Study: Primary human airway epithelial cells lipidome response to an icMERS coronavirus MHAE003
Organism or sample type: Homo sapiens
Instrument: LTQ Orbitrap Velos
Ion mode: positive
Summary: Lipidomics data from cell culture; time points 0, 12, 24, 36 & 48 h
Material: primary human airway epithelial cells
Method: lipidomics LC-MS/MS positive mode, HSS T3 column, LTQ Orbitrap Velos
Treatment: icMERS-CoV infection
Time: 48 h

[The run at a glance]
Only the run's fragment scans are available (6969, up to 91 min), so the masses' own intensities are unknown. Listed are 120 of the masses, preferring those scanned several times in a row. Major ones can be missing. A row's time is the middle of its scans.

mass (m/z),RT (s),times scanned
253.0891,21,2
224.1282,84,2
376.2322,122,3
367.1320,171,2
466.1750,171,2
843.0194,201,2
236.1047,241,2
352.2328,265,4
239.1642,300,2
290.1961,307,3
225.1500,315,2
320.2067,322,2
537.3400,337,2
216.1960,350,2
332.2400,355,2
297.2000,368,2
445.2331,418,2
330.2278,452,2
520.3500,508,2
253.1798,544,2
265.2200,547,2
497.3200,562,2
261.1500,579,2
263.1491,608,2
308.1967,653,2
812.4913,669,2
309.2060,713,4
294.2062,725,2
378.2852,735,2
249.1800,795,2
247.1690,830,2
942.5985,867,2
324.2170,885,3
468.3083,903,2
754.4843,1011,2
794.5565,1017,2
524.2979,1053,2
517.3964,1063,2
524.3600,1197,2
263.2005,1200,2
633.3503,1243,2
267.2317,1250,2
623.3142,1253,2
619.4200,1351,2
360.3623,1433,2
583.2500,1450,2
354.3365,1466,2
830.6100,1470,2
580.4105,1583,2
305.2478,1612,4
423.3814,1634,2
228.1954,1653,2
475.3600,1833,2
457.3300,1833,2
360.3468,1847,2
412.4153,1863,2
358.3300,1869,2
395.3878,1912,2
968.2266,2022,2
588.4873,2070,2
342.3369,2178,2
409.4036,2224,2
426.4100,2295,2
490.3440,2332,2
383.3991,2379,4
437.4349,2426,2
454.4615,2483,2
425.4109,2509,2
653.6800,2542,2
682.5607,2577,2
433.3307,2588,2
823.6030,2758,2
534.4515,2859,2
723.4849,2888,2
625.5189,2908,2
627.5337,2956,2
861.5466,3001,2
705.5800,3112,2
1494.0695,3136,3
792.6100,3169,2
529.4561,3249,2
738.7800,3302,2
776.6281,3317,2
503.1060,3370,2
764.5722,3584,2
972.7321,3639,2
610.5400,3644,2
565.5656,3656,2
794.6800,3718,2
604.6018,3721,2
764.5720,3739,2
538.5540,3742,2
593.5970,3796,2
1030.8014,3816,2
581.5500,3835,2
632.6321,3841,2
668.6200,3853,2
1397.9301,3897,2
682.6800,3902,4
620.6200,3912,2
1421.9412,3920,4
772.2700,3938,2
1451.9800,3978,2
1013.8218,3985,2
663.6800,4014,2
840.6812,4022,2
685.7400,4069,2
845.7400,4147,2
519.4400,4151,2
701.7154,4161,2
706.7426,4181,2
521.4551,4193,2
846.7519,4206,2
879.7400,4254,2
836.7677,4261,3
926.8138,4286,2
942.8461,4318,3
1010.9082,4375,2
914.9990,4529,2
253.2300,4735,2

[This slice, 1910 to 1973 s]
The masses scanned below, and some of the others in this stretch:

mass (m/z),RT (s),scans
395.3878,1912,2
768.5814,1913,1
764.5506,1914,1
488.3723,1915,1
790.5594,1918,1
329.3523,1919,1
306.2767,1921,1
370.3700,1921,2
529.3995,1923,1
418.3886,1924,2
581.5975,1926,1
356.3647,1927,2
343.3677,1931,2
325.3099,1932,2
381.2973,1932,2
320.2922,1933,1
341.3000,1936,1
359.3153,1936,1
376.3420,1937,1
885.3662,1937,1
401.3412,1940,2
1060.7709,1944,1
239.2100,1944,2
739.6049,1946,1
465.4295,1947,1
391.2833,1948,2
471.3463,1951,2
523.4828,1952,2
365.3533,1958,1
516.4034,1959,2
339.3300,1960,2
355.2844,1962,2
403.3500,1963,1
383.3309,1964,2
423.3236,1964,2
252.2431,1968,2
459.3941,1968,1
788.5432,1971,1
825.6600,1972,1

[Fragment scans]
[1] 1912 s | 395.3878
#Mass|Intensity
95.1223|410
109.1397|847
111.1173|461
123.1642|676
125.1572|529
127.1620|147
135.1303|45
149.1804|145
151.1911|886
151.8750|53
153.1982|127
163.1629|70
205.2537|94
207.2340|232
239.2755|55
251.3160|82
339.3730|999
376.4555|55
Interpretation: Composition C26H51O2+; not identified further. A better scan would help confirm this. Much of the strong signal is not assigned to this ion.

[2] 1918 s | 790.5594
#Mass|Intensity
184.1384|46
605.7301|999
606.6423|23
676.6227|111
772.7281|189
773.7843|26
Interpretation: Best ion formula, uncertain: C40H81NNaO12+. Another ion of the same compound would help confirm this. Much of the strong signal is not assigned to this ion.

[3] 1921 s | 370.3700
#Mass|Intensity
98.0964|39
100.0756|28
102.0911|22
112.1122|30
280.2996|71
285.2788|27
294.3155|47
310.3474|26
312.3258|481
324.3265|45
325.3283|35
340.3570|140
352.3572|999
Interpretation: Ion C23H48NO2+, likely [M+H]+ of C23H47NO2; structure open.
Annotated peaks: 352.3572 C23H46NO+ (loss of H2O); 340.3570 C22H46NO+ (loss of CH2O); 324.3265 C21H42NO+ (loss of C2H6O); 312.3258 C20H42NO+ (loss of C3H6O); 294.3155 C20H40N+ (loss of C3H8O2); 280.2996 C19H38N+ (loss of C4H10O2)

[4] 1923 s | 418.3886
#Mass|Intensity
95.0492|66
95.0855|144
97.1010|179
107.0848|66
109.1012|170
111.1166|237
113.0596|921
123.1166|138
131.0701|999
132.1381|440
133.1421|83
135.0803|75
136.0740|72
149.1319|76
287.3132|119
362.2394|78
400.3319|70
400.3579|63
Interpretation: Formula candidates: C24H52NO4+ 0.75. Assuming C24H52NO4+: fragments: 149.1319 C11H17+, 135.0803 C9H11O+, 131.0701 C6H11O3+, 123.1166 C9H15+, 113.0596 C6H9O2+, 111.1166 C8H15+, 109.1012 C8H13+, 107.0848 C8H11+, 97.1010 C7H13+, 95.0855 C7H11+, 95.0492 C6H7O+.

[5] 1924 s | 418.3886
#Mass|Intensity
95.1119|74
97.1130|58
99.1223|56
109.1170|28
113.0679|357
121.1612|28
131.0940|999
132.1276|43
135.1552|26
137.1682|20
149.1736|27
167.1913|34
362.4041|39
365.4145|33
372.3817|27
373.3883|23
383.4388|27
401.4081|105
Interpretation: Best ion formula, uncertain: C24H52NO4+.

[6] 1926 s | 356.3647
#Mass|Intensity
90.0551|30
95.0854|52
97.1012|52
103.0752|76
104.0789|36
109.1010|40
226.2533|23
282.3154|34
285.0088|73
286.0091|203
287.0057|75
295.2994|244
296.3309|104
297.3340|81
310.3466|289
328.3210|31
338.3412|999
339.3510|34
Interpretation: Fragments with one fitting formula: 97.1012 C7H13+, 95.0854 C7H11+.

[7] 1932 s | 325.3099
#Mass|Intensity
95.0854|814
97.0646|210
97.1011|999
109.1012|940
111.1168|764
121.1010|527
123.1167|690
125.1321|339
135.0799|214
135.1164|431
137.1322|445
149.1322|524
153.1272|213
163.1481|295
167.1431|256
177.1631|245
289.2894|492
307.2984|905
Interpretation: Ion C21H41O2+, likely [M+H]+ of C21H40O2; structure open. Class: Fatty Acyls.
Annotated peaks: 307.2984 C21H39O+ (loss of H2O); 289.2894 C21H37+ (loss of 2 H2O); 177.1631 C13H21+; 167.1431 C11H19O+ (loss of C10H22O); 163.1481 C12H19+; 153.1272 C10H17O+ (loss of C11H24O); 149.1322 C11H17+; 137.1322 C10H17+ (loss of C11H24O2); 135.1164 C10H15+; 125.1321 C9H17+; 123.1167 C9H15+; 121.1010 C9H13+; 111.1168 C8H15+; 109.1012 C8H13+; 97.1011 C7H13+; 97.0646 C6H9O+; 95.0854 C7H11+

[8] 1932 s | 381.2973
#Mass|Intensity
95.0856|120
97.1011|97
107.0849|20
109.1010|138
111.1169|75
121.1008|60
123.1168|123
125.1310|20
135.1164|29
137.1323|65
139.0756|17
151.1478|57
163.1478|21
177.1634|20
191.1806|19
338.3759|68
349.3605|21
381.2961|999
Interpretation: Best ion formula, uncertain: C21H42NaO4+.
Annotated peaks: 381.2961 C21H42NaO4+ precursor; 177.1634 C13H21+; 163.1478 C12H19+; 151.1478 C11H19+; 139.0756 C8H11O2+; 137.1323 C10H17+; 135.1164 C10H15+; 123.1168 C9H15+; 121.1008 C9H13+; 111.1169 C8H15+; 109.1010 C8H13+; 107.0849 C8H11+; 97.1011 C7H13+; 95.0856 C7H11+

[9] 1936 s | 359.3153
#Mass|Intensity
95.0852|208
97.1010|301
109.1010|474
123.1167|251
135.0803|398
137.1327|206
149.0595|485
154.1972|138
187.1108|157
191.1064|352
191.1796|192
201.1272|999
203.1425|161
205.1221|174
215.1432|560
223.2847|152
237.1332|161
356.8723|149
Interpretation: Composition C21H43O4+; not identified further.

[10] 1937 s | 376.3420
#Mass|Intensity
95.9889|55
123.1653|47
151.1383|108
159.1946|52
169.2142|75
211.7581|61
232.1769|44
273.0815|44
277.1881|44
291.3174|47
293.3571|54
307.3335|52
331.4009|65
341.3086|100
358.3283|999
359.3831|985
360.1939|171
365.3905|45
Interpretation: Best ion formula, uncertain: C21H46NO4+. Another ion of the same compound would help confirm this.

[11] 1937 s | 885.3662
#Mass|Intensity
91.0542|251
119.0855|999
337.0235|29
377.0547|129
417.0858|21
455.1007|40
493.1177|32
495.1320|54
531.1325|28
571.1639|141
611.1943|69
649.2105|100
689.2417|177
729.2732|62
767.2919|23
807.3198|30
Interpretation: [M+H]+ of C53H58O8P2; best candidate, uncertain: CC(C)(c1ccccc1)c1ccc(OP2(=O)OCC3(CO2)COP(=O)(Oc2ccc(C(C)(C)c4ccccc4)cc2C(C)(C)c2ccccc2)OC3)c(C(C)(C)c2ccccc2)c1.
Possible structures for C53H58O8P2 [M+H]+ (probability): CC(C)(c1ccccc1)c1ccc(OP2(=O)OCC3(CO2)COP(=O)(Oc2ccc(C(C)(C)c4ccccc4)cc2C(C)(C)c2ccccc2)OC3)c(C(C)(C)c2ccccc2)c1, p=0.58; other, p=0.42
Annotated peaks: 729.2732 C41H47O8P2+ (loss of C12H12); 611.1943 C32H37O8P2+; 495.1320 C23H29O8P2+; 377.0547 C14H19O8P2+; 119.0855 C9H11+; 91.0542 C7H7+

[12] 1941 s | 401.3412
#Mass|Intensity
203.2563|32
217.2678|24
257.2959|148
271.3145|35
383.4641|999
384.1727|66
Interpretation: Composition C27H45O2+; not identified further. A better scan would help confirm this. Much of the strong signal is not assigned to this ion.

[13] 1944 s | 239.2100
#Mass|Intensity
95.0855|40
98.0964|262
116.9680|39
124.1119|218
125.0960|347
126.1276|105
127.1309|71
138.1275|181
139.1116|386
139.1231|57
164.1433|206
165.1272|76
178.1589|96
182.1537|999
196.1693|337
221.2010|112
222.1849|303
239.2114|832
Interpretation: Ion C14H27N2O+, likely [M+H]+ of C14H26N2O; structure open.
Annotated peaks: 239.2114 C14H27N2O+ precursor; 222.1849 C14H24NO+ (loss of NH3); 221.2010 C14H25N2+ (loss of H2O); 196.1693 C12H22NO+ (loss of C2H5N); 182.1537 C11H20NO+ (loss of C3H7N); 178.1589 C12H20N+ (loss of C2H7NO); 165.1272 C11H17O+ (loss of C3H10N2); 164.1433 C11H18N+ (loss of C3H9NO); 139.1231 C8H15N2+ (loss of C6H12O); 139.1116 C9H15O+ (loss of C5H12N2); 138.1275 C9H16N+ (loss of C5H11NO); 126.1276 C8H16N+ (loss of C6H11NO); 125.0960 C8H13O+ (loss of C6H14N2); 124.1119 C8H14N+ (loss of C6H13NO); 98.0964 C6H12N+ (loss of C8H15NO); 95.0855 C7H11+ (loss of C7H16N2O)

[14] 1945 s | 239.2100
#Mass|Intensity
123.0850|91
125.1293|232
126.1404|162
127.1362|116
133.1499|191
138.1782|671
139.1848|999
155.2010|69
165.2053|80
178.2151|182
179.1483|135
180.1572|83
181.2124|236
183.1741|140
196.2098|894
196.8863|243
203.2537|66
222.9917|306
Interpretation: Composition C14H27N2O+; not identified further. A better scan would help confirm this. Much of the strong signal is not assigned to this ion.

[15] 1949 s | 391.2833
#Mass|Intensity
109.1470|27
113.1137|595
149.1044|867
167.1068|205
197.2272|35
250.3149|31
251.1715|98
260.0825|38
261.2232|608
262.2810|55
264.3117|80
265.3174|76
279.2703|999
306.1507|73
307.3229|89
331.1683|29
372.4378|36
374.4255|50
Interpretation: Best ion formula, uncertain: C24H39O4+. A better scan would help confirm this.

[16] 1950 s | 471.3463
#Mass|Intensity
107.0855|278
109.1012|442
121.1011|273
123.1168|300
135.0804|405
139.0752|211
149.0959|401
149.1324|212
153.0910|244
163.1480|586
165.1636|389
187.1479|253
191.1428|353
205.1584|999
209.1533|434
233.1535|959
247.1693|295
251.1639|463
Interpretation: Ion C30H47O4+, likely [M+H]+ of C30H46O4; structure open.
Annotated peaks: 251.1639 C15H23O3+; 247.1693 C16H23O2+; 233.1535 C15H21O2+; 209.1533 C13H21O2+; 205.1584 C14H21O+; 191.1428 C13H19O+; 187.1479 C14H19+; 165.1636 C12H21+; 163.1480 C12H19+; 153.0910 C9H13O2+; 149.1324 C11H17+; 149.0959 C10H13O+; 139.0752 C8H11O2+; 135.0804 C9H11O+; 123.1168 C9H15+; 121.1011 C9H13+; 109.1012 C8H13+; 107.0855 C8H11+

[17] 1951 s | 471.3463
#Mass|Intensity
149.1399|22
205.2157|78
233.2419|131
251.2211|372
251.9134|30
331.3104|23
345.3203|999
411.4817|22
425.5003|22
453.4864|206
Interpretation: Composition C30H47O4+; not identified further. A better scan would help confirm this. Much of the strong signal is not assigned to this ion.

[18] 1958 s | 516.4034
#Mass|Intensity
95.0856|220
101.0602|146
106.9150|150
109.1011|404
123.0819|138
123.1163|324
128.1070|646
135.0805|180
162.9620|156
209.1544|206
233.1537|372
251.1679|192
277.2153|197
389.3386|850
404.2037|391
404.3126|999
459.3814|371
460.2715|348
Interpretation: Fragments with one fitting formula: 135.0805 C9H11O+, 128.1070 C7H14NO+, 123.1163 C9H15+, 109.1011 C8H13+, 101.0602 C5H9O2+, 95.0856 C7H11+.

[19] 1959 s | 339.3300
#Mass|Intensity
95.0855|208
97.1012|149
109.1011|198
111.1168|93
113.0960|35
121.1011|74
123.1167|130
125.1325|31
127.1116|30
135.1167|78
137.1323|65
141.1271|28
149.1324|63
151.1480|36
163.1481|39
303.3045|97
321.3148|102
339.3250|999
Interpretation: Fragments with one fitting formula: 137.1323 C10H17+, 135.1167 C10H15+, 125.1325 C9H17+, 123.1167 C9H15+, 121.1011 C9H13+, 111.1168 C8H15+, 109.1011 C8H13+, 97.1012 C7H13+, 95.0855 C7H11+.

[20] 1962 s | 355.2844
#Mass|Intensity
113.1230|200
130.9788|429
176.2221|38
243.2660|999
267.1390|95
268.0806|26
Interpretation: Best ion formula, uncertain: C21H39O4+. A better scan would help confirm this.

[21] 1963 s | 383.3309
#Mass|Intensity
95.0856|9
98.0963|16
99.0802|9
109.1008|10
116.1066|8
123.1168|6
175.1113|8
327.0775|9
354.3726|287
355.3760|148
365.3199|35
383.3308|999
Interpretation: Best ion formula, uncertain: C27H43O+. A better scan would help confirm this.

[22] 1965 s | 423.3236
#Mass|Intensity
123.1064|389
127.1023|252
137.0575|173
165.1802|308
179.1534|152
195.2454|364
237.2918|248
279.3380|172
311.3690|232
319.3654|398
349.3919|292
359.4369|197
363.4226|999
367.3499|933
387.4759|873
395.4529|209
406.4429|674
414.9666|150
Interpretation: Best ion formula, uncertain: C27H44NaO2+. Another ion of the same compound would help confirm this. Much of the strong signal is not assigned to this ion.

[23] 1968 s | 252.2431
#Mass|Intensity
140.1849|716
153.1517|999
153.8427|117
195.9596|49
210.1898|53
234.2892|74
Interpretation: Ion C15H30N3+, likely [M+H]+ of C15H29N3; structure open. A better scan would help confirm this.

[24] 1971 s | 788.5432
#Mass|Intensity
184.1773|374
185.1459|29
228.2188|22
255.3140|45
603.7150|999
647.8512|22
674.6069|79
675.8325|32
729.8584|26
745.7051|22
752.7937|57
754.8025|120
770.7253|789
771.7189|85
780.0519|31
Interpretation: Best ion formula, uncertain: C42H79NO10P+. Much of the strong signal is not assigned to this ion.

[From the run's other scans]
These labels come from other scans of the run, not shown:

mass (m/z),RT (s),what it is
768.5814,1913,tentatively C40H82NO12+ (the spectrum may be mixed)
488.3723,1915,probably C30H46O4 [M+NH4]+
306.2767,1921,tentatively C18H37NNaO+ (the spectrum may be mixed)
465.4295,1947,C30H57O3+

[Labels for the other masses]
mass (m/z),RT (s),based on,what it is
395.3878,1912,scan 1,probably C26H51O2+ (the spectrum may be mixed)
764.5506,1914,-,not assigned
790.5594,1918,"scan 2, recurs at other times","tentatively C40H81NNaO12+ (the spectrum may be mixed) (perhaps background, or a peak's tail)"
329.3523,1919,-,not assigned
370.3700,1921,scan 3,probably C23H47NO2 [M+H]+
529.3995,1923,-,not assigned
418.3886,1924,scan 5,tentatively C24H52NO4+
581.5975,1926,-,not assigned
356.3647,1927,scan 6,not assigned
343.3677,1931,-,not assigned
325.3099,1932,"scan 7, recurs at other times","probably C21H40O2 [M+H]+ (perhaps background, or a peak's tail)"
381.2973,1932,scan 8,tentatively C21H42NaO4+
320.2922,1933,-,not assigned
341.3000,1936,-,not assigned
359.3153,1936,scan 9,probably C21H43O4+
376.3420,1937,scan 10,tentatively C21H46NO4+
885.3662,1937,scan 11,"tentatively CC(C)(c1ccccc1)c1ccc(OP2(=O)OCC3(CO2)COP(=O)(Oc2ccc(C(C)(C)c4ccccc4)cc2C(C)(C)c2ccccc2)OC3)c(C(C)(C)c2ccccc2)c1, C53H58O8P2 [M+H]+, usually a lab contaminant"
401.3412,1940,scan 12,probably C27H45O2+ (the spectrum may be mixed)
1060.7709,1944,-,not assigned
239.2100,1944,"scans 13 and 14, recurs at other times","probably C14H26N2O [M+H]+ (perhaps background, or a peak's tail)"
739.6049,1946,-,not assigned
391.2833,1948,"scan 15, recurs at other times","tentatively C24H39O4+ (perhaps background, or a peak's tail)"
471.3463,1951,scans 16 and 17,probably C30H46O4 [M+H]+
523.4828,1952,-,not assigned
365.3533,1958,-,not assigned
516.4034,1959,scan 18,not assigned
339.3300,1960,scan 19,not assigned
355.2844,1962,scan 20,tentatively C21H39O4+
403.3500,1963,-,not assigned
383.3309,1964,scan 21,tentatively C27H43O+
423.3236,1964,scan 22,tentatively C27H44NaO2+ (the spectrum may be mixed)
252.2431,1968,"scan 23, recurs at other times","probably C15H29N3 [M+H]+ (perhaps background, or a peak's tail)"
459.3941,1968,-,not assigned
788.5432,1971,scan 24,tentatively C42H79NO10P+ (the spectrum may be mixed)
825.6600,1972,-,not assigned